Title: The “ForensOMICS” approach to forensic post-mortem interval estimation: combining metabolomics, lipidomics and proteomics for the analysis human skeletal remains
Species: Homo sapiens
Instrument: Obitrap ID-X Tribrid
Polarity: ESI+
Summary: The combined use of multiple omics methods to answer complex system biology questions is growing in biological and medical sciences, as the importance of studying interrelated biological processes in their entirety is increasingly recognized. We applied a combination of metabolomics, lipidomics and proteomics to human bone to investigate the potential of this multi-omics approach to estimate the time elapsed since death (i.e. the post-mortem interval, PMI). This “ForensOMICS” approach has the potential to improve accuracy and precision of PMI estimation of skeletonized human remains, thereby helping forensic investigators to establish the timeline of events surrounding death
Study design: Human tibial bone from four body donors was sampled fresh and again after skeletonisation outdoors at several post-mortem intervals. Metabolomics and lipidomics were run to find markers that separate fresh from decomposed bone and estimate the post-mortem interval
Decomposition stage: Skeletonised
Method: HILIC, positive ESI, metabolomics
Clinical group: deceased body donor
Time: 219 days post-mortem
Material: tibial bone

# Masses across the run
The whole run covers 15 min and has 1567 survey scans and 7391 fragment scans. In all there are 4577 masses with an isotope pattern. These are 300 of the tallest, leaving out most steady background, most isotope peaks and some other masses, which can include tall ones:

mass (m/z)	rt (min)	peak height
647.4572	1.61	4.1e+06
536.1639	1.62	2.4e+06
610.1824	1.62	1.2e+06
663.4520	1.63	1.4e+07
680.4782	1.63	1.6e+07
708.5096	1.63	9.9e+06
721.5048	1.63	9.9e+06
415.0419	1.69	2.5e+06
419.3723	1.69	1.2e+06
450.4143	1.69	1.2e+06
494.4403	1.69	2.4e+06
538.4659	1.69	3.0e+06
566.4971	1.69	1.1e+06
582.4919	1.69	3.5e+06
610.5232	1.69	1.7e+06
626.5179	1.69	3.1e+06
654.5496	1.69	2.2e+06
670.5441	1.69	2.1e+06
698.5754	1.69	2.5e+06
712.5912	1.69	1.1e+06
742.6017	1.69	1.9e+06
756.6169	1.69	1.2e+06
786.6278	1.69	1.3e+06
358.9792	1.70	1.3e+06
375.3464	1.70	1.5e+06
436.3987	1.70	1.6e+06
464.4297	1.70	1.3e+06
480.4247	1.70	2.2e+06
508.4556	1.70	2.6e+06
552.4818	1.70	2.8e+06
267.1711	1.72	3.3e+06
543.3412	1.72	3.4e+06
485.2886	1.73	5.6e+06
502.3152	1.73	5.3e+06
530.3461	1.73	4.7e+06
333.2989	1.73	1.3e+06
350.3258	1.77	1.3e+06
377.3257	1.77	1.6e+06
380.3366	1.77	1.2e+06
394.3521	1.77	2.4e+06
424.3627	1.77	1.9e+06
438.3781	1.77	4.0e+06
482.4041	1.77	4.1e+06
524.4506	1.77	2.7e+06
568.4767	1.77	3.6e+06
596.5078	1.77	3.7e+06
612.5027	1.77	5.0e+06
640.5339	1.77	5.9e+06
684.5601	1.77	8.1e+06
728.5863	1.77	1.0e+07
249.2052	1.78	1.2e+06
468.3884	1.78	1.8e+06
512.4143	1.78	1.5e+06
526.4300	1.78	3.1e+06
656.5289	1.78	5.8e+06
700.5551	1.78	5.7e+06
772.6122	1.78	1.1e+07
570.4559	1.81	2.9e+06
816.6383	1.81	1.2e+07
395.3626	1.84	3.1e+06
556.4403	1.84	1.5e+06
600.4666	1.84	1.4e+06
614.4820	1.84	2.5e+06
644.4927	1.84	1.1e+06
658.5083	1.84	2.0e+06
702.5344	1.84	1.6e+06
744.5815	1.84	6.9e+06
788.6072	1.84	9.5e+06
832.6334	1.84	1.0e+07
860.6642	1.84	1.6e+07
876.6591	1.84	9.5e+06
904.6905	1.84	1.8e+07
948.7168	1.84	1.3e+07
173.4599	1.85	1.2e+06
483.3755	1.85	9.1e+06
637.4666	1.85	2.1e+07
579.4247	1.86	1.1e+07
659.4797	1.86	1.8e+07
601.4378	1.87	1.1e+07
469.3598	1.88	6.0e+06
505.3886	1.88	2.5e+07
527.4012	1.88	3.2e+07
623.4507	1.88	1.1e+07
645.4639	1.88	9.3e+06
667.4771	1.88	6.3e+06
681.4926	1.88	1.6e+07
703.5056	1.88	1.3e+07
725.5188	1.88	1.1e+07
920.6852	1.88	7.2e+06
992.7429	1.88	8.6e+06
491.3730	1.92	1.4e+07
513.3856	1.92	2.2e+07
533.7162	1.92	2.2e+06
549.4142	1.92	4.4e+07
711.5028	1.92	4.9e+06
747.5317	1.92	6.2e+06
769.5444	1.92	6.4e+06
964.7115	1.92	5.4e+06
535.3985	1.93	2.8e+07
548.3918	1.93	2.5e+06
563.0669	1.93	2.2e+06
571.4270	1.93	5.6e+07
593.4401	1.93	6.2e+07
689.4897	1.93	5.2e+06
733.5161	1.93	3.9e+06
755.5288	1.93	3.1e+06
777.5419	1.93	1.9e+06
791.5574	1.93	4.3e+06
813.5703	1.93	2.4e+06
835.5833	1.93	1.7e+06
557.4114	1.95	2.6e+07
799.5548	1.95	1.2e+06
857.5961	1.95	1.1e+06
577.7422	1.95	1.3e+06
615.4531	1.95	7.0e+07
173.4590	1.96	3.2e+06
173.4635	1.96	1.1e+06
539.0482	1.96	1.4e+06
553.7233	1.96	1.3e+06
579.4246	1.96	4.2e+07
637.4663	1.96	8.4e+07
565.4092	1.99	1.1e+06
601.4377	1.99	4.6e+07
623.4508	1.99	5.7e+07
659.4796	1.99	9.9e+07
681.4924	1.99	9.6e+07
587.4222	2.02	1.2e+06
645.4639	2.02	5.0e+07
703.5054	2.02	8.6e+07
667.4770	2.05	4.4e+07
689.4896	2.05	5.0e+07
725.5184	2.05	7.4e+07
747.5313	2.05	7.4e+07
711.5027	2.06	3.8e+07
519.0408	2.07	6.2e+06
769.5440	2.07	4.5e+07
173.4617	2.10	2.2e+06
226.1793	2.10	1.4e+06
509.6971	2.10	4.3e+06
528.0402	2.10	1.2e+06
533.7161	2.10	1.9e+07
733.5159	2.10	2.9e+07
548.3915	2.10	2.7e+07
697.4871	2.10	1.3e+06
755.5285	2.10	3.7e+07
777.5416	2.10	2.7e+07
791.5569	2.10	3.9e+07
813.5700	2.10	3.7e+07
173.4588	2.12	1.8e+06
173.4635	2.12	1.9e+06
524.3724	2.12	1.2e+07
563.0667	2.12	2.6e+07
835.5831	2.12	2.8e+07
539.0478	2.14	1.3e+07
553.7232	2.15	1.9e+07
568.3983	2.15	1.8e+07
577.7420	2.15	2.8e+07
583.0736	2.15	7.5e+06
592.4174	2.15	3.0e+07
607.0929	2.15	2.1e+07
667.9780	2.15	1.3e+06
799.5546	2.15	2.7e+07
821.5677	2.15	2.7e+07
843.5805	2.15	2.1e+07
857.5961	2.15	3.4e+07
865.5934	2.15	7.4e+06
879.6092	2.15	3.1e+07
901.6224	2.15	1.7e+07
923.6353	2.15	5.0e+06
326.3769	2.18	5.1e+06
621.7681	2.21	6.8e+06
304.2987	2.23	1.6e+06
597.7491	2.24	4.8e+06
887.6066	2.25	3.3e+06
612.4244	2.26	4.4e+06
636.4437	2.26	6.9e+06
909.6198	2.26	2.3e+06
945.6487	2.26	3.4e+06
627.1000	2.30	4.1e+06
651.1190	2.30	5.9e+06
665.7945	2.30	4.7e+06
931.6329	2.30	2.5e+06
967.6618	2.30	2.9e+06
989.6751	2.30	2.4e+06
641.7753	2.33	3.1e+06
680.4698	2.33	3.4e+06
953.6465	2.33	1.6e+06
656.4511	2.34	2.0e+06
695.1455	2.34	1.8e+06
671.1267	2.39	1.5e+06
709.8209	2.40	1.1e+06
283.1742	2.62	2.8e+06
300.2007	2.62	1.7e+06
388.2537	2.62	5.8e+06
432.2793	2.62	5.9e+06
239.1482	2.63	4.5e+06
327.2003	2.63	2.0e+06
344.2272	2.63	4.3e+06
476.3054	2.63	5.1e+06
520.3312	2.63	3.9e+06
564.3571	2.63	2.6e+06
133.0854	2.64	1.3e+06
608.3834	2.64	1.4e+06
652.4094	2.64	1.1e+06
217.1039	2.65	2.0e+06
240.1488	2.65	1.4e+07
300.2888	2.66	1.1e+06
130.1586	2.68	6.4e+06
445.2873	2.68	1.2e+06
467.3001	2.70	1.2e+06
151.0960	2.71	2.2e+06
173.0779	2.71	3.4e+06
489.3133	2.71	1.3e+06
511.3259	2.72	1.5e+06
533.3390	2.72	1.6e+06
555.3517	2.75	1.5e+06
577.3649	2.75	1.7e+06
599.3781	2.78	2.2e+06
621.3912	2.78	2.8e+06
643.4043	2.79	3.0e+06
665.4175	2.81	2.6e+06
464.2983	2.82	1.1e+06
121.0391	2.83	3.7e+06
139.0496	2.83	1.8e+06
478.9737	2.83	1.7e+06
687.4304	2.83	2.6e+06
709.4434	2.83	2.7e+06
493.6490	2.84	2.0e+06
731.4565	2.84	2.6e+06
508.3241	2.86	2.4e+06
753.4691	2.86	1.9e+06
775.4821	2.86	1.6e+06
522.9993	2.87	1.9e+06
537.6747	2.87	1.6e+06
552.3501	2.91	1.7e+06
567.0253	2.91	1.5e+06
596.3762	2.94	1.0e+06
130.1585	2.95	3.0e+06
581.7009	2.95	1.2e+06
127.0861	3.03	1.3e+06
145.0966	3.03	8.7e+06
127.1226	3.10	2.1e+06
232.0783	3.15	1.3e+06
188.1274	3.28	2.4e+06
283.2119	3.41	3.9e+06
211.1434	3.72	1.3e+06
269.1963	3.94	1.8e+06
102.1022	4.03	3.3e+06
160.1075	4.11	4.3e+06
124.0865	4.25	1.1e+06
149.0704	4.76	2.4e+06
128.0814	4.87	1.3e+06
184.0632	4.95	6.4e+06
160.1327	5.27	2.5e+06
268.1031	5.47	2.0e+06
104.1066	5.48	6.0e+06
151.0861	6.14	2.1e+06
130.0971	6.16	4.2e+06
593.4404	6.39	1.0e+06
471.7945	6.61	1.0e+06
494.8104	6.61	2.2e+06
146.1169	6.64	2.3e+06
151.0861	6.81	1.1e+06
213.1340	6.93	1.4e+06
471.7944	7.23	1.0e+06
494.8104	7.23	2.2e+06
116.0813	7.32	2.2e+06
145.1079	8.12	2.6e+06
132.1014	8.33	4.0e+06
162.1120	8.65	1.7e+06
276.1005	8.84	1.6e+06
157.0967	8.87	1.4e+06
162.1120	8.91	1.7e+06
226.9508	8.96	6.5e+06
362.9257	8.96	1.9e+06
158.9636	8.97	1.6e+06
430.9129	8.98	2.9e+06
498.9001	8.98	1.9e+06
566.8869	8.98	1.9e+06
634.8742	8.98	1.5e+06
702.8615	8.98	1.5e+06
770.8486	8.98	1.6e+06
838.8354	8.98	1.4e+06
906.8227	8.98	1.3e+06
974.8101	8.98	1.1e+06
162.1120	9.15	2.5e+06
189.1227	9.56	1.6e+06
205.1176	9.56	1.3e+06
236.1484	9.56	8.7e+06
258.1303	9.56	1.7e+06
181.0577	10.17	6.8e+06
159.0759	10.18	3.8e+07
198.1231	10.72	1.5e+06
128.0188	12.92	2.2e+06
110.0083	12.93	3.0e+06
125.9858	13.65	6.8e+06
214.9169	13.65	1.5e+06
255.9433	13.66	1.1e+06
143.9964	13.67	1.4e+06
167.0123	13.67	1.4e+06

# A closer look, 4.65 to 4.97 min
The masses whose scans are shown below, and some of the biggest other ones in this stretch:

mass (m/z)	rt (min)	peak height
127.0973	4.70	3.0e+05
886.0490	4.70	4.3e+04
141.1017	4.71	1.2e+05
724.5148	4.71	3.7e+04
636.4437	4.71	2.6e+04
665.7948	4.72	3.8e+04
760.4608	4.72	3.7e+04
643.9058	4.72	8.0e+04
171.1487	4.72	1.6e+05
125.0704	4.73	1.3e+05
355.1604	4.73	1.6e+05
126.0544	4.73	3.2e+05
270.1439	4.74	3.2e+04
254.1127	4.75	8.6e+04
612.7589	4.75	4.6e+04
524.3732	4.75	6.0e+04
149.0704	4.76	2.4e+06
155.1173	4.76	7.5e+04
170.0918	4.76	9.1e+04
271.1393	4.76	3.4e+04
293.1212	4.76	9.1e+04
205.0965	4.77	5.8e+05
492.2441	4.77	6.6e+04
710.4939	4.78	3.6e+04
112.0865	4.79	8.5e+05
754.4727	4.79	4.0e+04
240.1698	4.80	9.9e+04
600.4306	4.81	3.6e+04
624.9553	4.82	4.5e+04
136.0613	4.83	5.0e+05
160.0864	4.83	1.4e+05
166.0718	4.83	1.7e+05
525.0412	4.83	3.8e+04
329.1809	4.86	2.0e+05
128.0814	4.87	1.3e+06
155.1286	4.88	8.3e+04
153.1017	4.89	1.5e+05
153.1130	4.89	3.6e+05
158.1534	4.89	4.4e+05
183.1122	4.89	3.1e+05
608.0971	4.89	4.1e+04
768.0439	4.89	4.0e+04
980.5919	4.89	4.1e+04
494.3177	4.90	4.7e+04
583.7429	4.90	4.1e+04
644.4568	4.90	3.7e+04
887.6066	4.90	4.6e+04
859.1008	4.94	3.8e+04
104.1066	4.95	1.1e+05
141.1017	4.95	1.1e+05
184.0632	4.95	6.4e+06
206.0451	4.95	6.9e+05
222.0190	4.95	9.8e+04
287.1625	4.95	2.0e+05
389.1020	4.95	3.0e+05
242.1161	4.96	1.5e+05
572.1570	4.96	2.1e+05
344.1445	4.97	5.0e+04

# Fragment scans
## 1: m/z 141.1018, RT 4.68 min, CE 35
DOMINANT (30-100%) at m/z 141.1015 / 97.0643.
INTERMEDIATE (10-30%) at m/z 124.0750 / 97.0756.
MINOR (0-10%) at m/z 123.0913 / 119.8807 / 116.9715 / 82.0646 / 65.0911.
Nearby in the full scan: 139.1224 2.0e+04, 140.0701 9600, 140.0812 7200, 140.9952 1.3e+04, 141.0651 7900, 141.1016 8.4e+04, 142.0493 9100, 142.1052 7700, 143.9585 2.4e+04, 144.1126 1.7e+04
Ion formula C7H13N2O+; adduct and structure open.
Fragment ions: 141.1015: C7H13N2O+ precursor; 124.0750: C7H10NO+ (NH3 lost); 123.0913: C7H11N2+ (H2O lost); 97.0756: C5H9N2+ (C2H4O lost); 97.0643: C6H9O+ (CH4N2 lost); 82.0646: C5H8N+ (C2H5NO lost)

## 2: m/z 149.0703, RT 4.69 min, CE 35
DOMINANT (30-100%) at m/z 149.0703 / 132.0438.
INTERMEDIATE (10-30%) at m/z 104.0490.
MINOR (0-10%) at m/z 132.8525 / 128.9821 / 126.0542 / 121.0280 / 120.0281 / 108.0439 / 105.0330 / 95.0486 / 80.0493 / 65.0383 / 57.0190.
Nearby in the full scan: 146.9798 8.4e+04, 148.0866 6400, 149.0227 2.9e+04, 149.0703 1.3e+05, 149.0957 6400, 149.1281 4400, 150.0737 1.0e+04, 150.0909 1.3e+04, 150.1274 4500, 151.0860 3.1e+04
Ion formula C8H9N2O+; adduct and structure open.
Fragment ions: 149.0703: C8H9N2O+ precursor; 132.0438: C8H6NO+ (NH3 lost); 108.0439: C6H6NO+ (C2H3N lost); 105.0330: C7H5O+ (CH4N2 lost); 104.0490: C7H6N+ (CH3NO lost); 95.0486: C6H7O+ (C2H2N2 lost); 80.0493: C5H6N+ (C3H3NO lost); 65.0383: C5H5+ (C3H4N2O lost)

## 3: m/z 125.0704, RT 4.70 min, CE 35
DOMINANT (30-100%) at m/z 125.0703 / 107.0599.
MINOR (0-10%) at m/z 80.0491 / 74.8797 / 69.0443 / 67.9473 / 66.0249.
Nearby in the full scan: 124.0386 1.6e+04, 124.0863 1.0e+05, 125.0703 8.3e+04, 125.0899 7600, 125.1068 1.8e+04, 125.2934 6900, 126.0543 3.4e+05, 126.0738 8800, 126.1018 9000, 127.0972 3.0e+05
Likely formula C6H8N2O ([M+H]+, ion C6H9N2O+).
Ranked candidates for C6H8N2O [M+H]+: 2,4-diaminophenol, Nc1ccc(O)c(N)c1 23%; 4-aminopyridine-3-methanol, Nc1ccncc1CO 11%; 1H-1,4-diazepin-2-ylmethanol, OCC1=CN=CC=CN1 7%; 5-Methyl-2-pyrazinemethanol, Cc1cnc(CO)cn1 4%; not listed 55%
Fragment ions: 125.0703: C6H9N2O+ precursor; 107.0599: C6H7N2+ (H2O lost); 80.0491: C5H6N+ (CH3NO lost); 69.0443: C3H5N2+ (C3H4O lost)

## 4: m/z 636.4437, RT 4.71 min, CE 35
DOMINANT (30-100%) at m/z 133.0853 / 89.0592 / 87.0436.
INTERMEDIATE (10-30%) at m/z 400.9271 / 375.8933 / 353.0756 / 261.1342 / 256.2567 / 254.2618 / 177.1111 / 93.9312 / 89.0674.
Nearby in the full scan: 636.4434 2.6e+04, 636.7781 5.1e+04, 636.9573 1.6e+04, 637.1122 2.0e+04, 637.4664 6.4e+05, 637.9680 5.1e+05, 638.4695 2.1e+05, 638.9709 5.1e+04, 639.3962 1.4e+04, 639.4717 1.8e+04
Tentative formulas, best first: C36H62NO8+, score 0.11. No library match. The spectrum may be mixed.

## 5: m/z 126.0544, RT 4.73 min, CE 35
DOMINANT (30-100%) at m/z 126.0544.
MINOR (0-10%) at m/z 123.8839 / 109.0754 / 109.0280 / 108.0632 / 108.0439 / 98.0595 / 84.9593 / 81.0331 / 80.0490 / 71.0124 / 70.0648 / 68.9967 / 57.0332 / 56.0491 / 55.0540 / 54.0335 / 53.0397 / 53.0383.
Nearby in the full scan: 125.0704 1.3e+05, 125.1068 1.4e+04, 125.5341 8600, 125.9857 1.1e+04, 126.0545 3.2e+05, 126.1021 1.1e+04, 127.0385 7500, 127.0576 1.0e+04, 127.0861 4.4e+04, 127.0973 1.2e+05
Likely formula C6H7NO2 ([M+H]+, ion C6H8NO2+).
Ranked candidates for C6H7NO2 [M+H]+: 2-methyl-4H-1,4-oxazepin-5-one, CC1=CNC(=O)C=CO1 6%; Cc1occc(=O)c1N (in silico) 4%; Cc1c(N)occc1=O (in silico) 3%; not listed 87%
Fragment ions: 126.0544: C6H8NO2+ precursor; 109.0280: C6H5O2+ (NH3 lost); 108.0439: C6H6NO+ (H2O lost); 98.0595: C5H8NO+ (CO lost); 81.0331: C5H5O+ (CH3NO lost); 80.0490: C5H6N+ (CH2O2 lost); 71.0124: C3H3O2+ (C3H5N lost); 70.0648: C4H8N+ (C2O2 lost); 68.9967: C3HO2+ (C3H7N lost); 57.0332: C3H5O+ (C3H3NO lost); 56.0491: C3H6N+ (C3H2O2 lost); 55.0540: C4H7+ (C2HNO2 lost); 54.0335: C3H4N+ (C3H4O2 lost); 53.0383: C4H5+ (C2H3NO2 lost)

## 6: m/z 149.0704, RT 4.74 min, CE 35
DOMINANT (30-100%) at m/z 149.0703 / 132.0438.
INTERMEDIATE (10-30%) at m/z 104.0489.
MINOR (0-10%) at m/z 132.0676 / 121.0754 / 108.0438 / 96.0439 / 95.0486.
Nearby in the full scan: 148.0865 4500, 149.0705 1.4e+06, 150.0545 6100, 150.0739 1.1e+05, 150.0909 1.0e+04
Ion formula C8H9N2O+; adduct and structure open.
Fragment ions: 149.0703: C8H9N2O+ precursor; 132.0438: C8H6NO+ (NH3 lost); 104.0489: C7H6N+ (CH3NO lost); 95.0486: C6H7O+ (C2H2N2 lost)

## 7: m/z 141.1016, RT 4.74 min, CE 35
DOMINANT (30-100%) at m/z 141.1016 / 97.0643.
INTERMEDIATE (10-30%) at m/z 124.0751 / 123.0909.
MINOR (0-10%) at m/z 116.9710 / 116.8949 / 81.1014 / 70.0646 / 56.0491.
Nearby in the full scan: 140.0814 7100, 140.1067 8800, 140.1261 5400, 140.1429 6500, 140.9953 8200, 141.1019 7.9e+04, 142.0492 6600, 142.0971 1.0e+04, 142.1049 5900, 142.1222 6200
Likely formula C7H12N2O ([M+H]+, ion C7H13N2O+).
Fragment ions: 141.1016: C7H13N2O+ precursor; 124.0751: C7H10NO+ (NH3 lost); 123.0909: C7H11N2+ (H2O lost); 97.0643: C6H9O+ (CH4N2 lost); 70.0646: C4H8N+ (C3H5NO lost); 56.0491: C3H6N+ (C4H7NO lost)

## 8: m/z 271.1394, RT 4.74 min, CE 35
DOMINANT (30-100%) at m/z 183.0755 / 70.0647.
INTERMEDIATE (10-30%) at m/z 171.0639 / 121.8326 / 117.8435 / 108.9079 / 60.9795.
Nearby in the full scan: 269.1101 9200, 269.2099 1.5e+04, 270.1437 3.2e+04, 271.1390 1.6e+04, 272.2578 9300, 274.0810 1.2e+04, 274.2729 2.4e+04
Best ion formula, uncertain: C11H19N4O4+.
Fragment ions: 183.0755: C8H11N2O3+ (C3H8N2O lost); 171.0639: C8H11O4+ (C3H8N4 lost); 70.0647: C4H8N+

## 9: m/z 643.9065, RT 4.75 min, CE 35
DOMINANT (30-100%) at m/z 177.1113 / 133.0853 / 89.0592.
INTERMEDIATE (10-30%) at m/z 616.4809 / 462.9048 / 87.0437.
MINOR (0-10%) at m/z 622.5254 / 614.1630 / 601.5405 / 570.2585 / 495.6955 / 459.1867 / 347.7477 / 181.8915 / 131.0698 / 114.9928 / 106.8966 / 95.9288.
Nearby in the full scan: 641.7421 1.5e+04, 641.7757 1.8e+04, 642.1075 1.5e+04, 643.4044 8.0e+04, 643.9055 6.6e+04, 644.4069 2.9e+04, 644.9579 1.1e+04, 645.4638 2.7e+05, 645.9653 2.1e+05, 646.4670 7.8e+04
Formula: undetermined. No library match. The spectrum may be mixed.

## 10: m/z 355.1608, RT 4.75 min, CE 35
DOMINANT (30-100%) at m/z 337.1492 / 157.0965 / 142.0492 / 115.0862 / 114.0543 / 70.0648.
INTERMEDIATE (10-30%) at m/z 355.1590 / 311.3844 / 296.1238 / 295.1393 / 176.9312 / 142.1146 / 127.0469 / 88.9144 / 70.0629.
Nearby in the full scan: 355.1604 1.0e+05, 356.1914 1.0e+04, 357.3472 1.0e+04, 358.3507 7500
Mass differences fit H2O to 337.1492, C2H4O2 to 295.1393. Tentative formulas, best first: C15H23N4O6+, score 0.34. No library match.

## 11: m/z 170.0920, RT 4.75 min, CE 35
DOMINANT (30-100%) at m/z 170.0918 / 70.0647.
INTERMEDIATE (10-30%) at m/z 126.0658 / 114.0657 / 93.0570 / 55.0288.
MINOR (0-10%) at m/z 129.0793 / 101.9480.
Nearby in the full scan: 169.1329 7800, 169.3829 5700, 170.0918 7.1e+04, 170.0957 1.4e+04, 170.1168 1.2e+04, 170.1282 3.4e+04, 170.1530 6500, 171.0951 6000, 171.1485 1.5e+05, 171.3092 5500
Ion formula C7H12N3O2+; adduct and structure open.
Fragment ions: 170.0918: C7H12N3O2+ precursor; 126.0658: C5H8N3O+ (C2H4O lost); 114.0657: C4H8N3O+ (C3H4O lost); 93.0570: C6H7N+•; 70.0647: C4H8N+ (C3H4N2O2 lost); 55.0288: C2H3N2+ (C5H9NO2 lost)

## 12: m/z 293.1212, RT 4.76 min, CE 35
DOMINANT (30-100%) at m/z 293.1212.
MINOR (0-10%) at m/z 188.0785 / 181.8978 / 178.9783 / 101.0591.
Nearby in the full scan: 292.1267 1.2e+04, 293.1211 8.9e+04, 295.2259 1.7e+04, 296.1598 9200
Best ion formula, uncertain: C11H18N4NaO4+.
Ranked candidates for C11H18N4O4 [M+Na]+: Morinidazole (R enantiomer), Cc1ncc([N+](=O)[O-])n1CC(O)CN1CCOCC1 10%; not listed 90%
Fragment ions: 293.1212: C11H18N4NaO4+ precursor; 188.0785: C8H11N3NaO+ (C3H7NO3 lost); 101.0591: C5H9O2+ (C6H9N4NaO2 lost)

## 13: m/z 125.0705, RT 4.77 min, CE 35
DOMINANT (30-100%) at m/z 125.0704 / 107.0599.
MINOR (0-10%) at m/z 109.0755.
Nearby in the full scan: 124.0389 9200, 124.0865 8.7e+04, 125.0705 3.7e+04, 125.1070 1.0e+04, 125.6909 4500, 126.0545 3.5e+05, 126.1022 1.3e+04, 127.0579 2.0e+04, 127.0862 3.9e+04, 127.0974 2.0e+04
Likely formula C6H8N2O ([M+H]+, ion C6H9N2O+).
Fragment ions: 125.0704: C6H9N2O+ precursor; 107.0599: C6H7N2+ (H2O lost)

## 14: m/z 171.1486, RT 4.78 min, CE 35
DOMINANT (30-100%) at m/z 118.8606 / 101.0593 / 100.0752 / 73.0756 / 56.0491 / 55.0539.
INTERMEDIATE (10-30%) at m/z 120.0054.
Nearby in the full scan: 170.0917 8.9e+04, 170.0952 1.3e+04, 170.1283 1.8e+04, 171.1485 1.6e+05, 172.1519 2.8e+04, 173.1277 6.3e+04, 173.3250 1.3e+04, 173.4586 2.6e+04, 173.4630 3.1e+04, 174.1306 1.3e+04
Likely formula C9H18N2O ([M+H]+, ion C9H19N2O+).
Fragment ions: 100.0752: C5H10NO+ (C4H9N lost); 73.0756: C3H9N2+ (C6H10O lost); 56.0491: C3H6N+ (C6H13NO lost); 55.0539: C4H7+ (C5H12N2O lost)

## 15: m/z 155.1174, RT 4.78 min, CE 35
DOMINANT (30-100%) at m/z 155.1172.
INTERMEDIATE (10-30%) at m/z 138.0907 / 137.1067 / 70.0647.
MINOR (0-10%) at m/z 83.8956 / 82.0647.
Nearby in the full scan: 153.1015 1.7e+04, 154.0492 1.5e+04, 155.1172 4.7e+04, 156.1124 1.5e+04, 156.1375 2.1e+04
Likely formula C8H14N2O ([M+H]+, ion C8H15N2O+).
Fragment ions: 155.1172: C8H15N2O+ precursor; 138.0907: C8H12NO+ (NH3 lost); 137.1067: C8H13N2+ (H2O lost); 82.0647: C5H8N+ (C3H7NO lost); 70.0647: C4H8N+ (C4H7NO lost)

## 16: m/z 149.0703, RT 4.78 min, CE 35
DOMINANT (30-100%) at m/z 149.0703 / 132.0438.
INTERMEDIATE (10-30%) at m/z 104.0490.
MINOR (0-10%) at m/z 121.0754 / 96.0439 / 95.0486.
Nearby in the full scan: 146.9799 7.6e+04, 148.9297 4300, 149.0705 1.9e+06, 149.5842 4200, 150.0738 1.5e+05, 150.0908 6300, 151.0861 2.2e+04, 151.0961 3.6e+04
Ion formula C8H9N2O+; adduct and structure open.
Fragment ions: 149.0703: C8H9N2O+ precursor; 132.0438: C8H6NO+ (NH3 lost); 104.0490: C7H6N+ (CH3NO lost); 95.0486: C6H7O+ (C2H2N2 lost)

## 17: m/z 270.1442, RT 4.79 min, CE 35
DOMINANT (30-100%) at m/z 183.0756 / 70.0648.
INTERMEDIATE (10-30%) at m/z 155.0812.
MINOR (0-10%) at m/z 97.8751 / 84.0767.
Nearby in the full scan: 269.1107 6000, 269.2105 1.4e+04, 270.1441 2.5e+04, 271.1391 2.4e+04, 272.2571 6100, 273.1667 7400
Likely formula C12H19N3O4 ([M+H]+, ion C12H20N3O4+).
Fragment ions: 183.0756: C8H11N2O3+ (C4H9NO lost); 155.0812: C7H11N2O2+ (C5H9NO2 lost); 70.0648: C4H8N+

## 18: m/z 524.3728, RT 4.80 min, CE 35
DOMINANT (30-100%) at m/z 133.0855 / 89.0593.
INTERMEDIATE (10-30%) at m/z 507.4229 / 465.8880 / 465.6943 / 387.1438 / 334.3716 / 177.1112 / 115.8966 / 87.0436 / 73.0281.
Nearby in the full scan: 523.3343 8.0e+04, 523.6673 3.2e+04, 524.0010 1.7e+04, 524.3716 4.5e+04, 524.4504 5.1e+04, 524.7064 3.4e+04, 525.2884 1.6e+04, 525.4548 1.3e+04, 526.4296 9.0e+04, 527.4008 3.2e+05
Formula: undetermined. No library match. The spectrum may be mixed.

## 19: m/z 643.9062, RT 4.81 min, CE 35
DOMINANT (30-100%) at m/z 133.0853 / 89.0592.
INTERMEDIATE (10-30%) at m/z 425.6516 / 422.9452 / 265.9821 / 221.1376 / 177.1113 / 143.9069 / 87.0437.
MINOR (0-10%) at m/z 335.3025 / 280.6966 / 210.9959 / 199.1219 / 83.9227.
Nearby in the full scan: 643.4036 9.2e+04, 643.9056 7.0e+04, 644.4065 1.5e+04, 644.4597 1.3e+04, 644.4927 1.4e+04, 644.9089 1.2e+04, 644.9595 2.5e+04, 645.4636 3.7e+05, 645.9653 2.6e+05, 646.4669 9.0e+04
Formula: undetermined. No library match. The spectrum may be mixed.

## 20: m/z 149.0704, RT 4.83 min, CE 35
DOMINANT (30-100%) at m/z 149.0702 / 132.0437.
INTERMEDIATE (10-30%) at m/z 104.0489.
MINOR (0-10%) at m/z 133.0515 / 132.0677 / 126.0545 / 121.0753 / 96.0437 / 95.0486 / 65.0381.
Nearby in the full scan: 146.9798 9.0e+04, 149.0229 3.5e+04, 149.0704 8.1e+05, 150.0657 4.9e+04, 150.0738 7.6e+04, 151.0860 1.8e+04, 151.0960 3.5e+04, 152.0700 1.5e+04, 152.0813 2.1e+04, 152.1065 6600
Ion formula C8H9N2O+; adduct and structure open.
Fragment ions: 149.0702: C8H9N2O+ precursor; 132.0437: C8H6NO+ (NH3 lost); 104.0489: C7H6N+ (CH3NO lost); 95.0486: C6H7O+ (C2H2N2 lost)

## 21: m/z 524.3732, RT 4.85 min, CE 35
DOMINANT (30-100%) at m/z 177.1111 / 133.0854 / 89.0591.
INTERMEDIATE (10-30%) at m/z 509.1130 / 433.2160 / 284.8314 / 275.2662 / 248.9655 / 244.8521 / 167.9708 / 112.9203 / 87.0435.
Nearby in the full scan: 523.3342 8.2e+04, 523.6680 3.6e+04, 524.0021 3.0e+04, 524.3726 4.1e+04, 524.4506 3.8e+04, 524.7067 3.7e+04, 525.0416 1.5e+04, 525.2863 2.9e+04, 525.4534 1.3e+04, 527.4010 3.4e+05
Formula: undetermined. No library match. The spectrum may be mixed.

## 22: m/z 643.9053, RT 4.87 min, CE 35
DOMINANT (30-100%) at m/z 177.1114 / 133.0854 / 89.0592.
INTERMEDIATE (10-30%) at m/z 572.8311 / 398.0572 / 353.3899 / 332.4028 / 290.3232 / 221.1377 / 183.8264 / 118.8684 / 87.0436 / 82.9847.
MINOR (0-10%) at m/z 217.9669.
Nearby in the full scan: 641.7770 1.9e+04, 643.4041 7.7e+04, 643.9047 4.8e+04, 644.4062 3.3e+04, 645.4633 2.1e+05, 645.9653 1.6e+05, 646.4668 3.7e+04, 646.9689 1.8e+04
Formula: undetermined. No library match. The spectrum may be mixed.

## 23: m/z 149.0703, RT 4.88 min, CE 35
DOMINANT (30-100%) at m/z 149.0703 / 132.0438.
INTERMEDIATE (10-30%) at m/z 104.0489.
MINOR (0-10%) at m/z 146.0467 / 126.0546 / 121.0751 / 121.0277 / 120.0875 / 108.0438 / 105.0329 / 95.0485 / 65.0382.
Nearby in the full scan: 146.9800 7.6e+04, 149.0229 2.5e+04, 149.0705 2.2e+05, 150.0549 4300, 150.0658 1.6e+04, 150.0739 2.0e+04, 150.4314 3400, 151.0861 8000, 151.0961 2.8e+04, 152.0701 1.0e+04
Ion formula C8H9N2O+; adduct and structure open.
Fragment ions: 149.0703: C8H9N2O+ precursor; 132.0438: C8H6NO+ (NH3 lost); 121.0751: C7H9N2+ (CO lost); 108.0438: C6H6NO+ (C2H3N lost); 104.0489: C7H6N+ (CH3NO lost); 95.0485: C6H7O+ (C2H2N2 lost)

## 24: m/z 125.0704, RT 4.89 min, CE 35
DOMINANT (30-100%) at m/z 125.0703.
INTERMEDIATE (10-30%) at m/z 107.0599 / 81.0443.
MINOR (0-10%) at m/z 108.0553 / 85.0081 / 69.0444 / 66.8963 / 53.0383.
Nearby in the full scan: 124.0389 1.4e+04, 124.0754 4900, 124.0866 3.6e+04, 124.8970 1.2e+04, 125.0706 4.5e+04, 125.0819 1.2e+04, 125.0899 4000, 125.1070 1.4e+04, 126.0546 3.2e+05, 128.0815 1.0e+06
Ion formula C6H9N2O+; adduct and structure open.
Ranked candidates for C6H8N2O [M+H]+: CC(O)c1cnccn1 14%; 5-ethyl-1H-imidazole-4-carbaldehyde, CCc1[nH]cnc1C=O 4%; 6,7-dihydro-5H-pyrrolo[1,2-c]imidazol-6-ol, OC1Cc2cncn2C1 4%; not listed 78%
Fragment ions: 125.0703: C6H9N2O+ precursor; 107.0599: C6H7N2+ (H2O lost); 81.0443: C4H5N2+ (C2H4O lost); 69.0444: C3H5N2+ (C3H4O lost); 53.0383: C4H5+ (C2H4N2O lost)

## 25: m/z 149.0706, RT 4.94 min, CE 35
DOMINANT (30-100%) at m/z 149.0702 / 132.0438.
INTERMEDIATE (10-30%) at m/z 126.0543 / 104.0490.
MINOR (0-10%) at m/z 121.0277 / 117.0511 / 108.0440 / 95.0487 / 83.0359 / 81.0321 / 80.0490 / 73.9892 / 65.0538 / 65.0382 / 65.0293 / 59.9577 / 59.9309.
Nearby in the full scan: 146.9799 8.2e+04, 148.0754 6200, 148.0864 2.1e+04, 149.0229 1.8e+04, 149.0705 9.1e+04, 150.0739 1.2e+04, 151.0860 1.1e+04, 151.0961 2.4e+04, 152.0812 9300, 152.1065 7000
Likely formula C8H8N2O ([M+H]+, ion C8H9N2O+).
Fragment ions: 149.0702: C8H9N2O+ precursor; 132.0438: C8H6NO+ (NH3 lost); 108.0440: C6H6NO+ (C2H3N lost); 104.0490: C7H6N+ (CH3NO lost); 95.0487: C6H7O+ (C2H2N2 lost); 80.0490: C5H6N+ (C3H3NO lost); 65.0382: C5H5+ (C3H4N2O lost)

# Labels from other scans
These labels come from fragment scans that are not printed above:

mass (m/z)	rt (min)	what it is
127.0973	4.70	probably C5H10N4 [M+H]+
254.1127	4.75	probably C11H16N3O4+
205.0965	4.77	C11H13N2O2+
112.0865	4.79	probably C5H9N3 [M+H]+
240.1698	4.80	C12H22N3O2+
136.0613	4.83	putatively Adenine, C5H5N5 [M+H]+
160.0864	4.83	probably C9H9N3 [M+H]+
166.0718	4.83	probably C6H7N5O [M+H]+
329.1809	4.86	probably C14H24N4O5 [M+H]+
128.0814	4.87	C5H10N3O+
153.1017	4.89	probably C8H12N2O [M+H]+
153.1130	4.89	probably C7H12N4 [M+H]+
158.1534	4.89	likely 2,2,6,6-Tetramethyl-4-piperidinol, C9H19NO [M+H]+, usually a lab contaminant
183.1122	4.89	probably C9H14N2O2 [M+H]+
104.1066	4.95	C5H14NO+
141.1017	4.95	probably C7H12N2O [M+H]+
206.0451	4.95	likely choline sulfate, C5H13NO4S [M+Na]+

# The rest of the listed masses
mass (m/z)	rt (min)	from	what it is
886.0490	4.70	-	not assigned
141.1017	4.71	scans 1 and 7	probably C7H12N2O [M+H]+
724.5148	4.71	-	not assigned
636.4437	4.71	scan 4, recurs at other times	not assigned (perhaps background, or a peak's tail)
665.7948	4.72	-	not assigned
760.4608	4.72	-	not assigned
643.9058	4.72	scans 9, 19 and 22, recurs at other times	not assigned (perhaps background, or a peak's tail)
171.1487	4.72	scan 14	probably C9H18N2O [M+H]+
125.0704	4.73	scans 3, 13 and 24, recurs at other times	probably C6H8N2O [M+H]+ (perhaps background, or a peak's tail)
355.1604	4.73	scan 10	not assigned
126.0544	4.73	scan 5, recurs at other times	probably C6H7NO2 [M+H]+ (perhaps background, or a peak's tail)
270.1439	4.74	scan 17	probably C12H19N3O4 [M+H]+
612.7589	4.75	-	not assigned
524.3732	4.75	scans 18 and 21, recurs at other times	not assigned (perhaps background, or a peak's tail)
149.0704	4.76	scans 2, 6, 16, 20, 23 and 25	probably C8H8N2O [M+H]+
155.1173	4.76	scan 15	probably C8H14N2O [M+H]+
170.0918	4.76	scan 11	C7H12N3O2+
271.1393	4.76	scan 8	tentatively C11H19N4O4+
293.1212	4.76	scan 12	tentatively C11H18N4NaO4+
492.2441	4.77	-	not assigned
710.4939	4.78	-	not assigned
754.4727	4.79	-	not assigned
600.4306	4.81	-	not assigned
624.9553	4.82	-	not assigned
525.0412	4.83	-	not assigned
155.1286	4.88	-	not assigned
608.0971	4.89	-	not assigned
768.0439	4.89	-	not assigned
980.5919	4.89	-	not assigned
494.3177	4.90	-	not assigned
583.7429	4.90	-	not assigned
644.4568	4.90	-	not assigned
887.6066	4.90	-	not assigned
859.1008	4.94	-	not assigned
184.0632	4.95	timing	probably [M+H]+ of the molecule that gives 206.0451 (likely choline sulfate)
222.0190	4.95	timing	probably [M+K]+ of the molecule that gives 206.0451 (likely choline sulfate)
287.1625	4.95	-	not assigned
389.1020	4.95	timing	probably [2M+Na]+ of the molecule that gives 206.0451 (likely choline sulfate)
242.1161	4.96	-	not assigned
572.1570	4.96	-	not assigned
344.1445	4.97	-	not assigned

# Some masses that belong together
- At 4.95 min, 4 masses probably come from one molecule, likely choline sulfate (C5H13NO4S): 206.0451 [M+Na]+, 184.0632 [M+H]+, 222.0190 [M+K]+ and 389.1020 [2M+Na]+.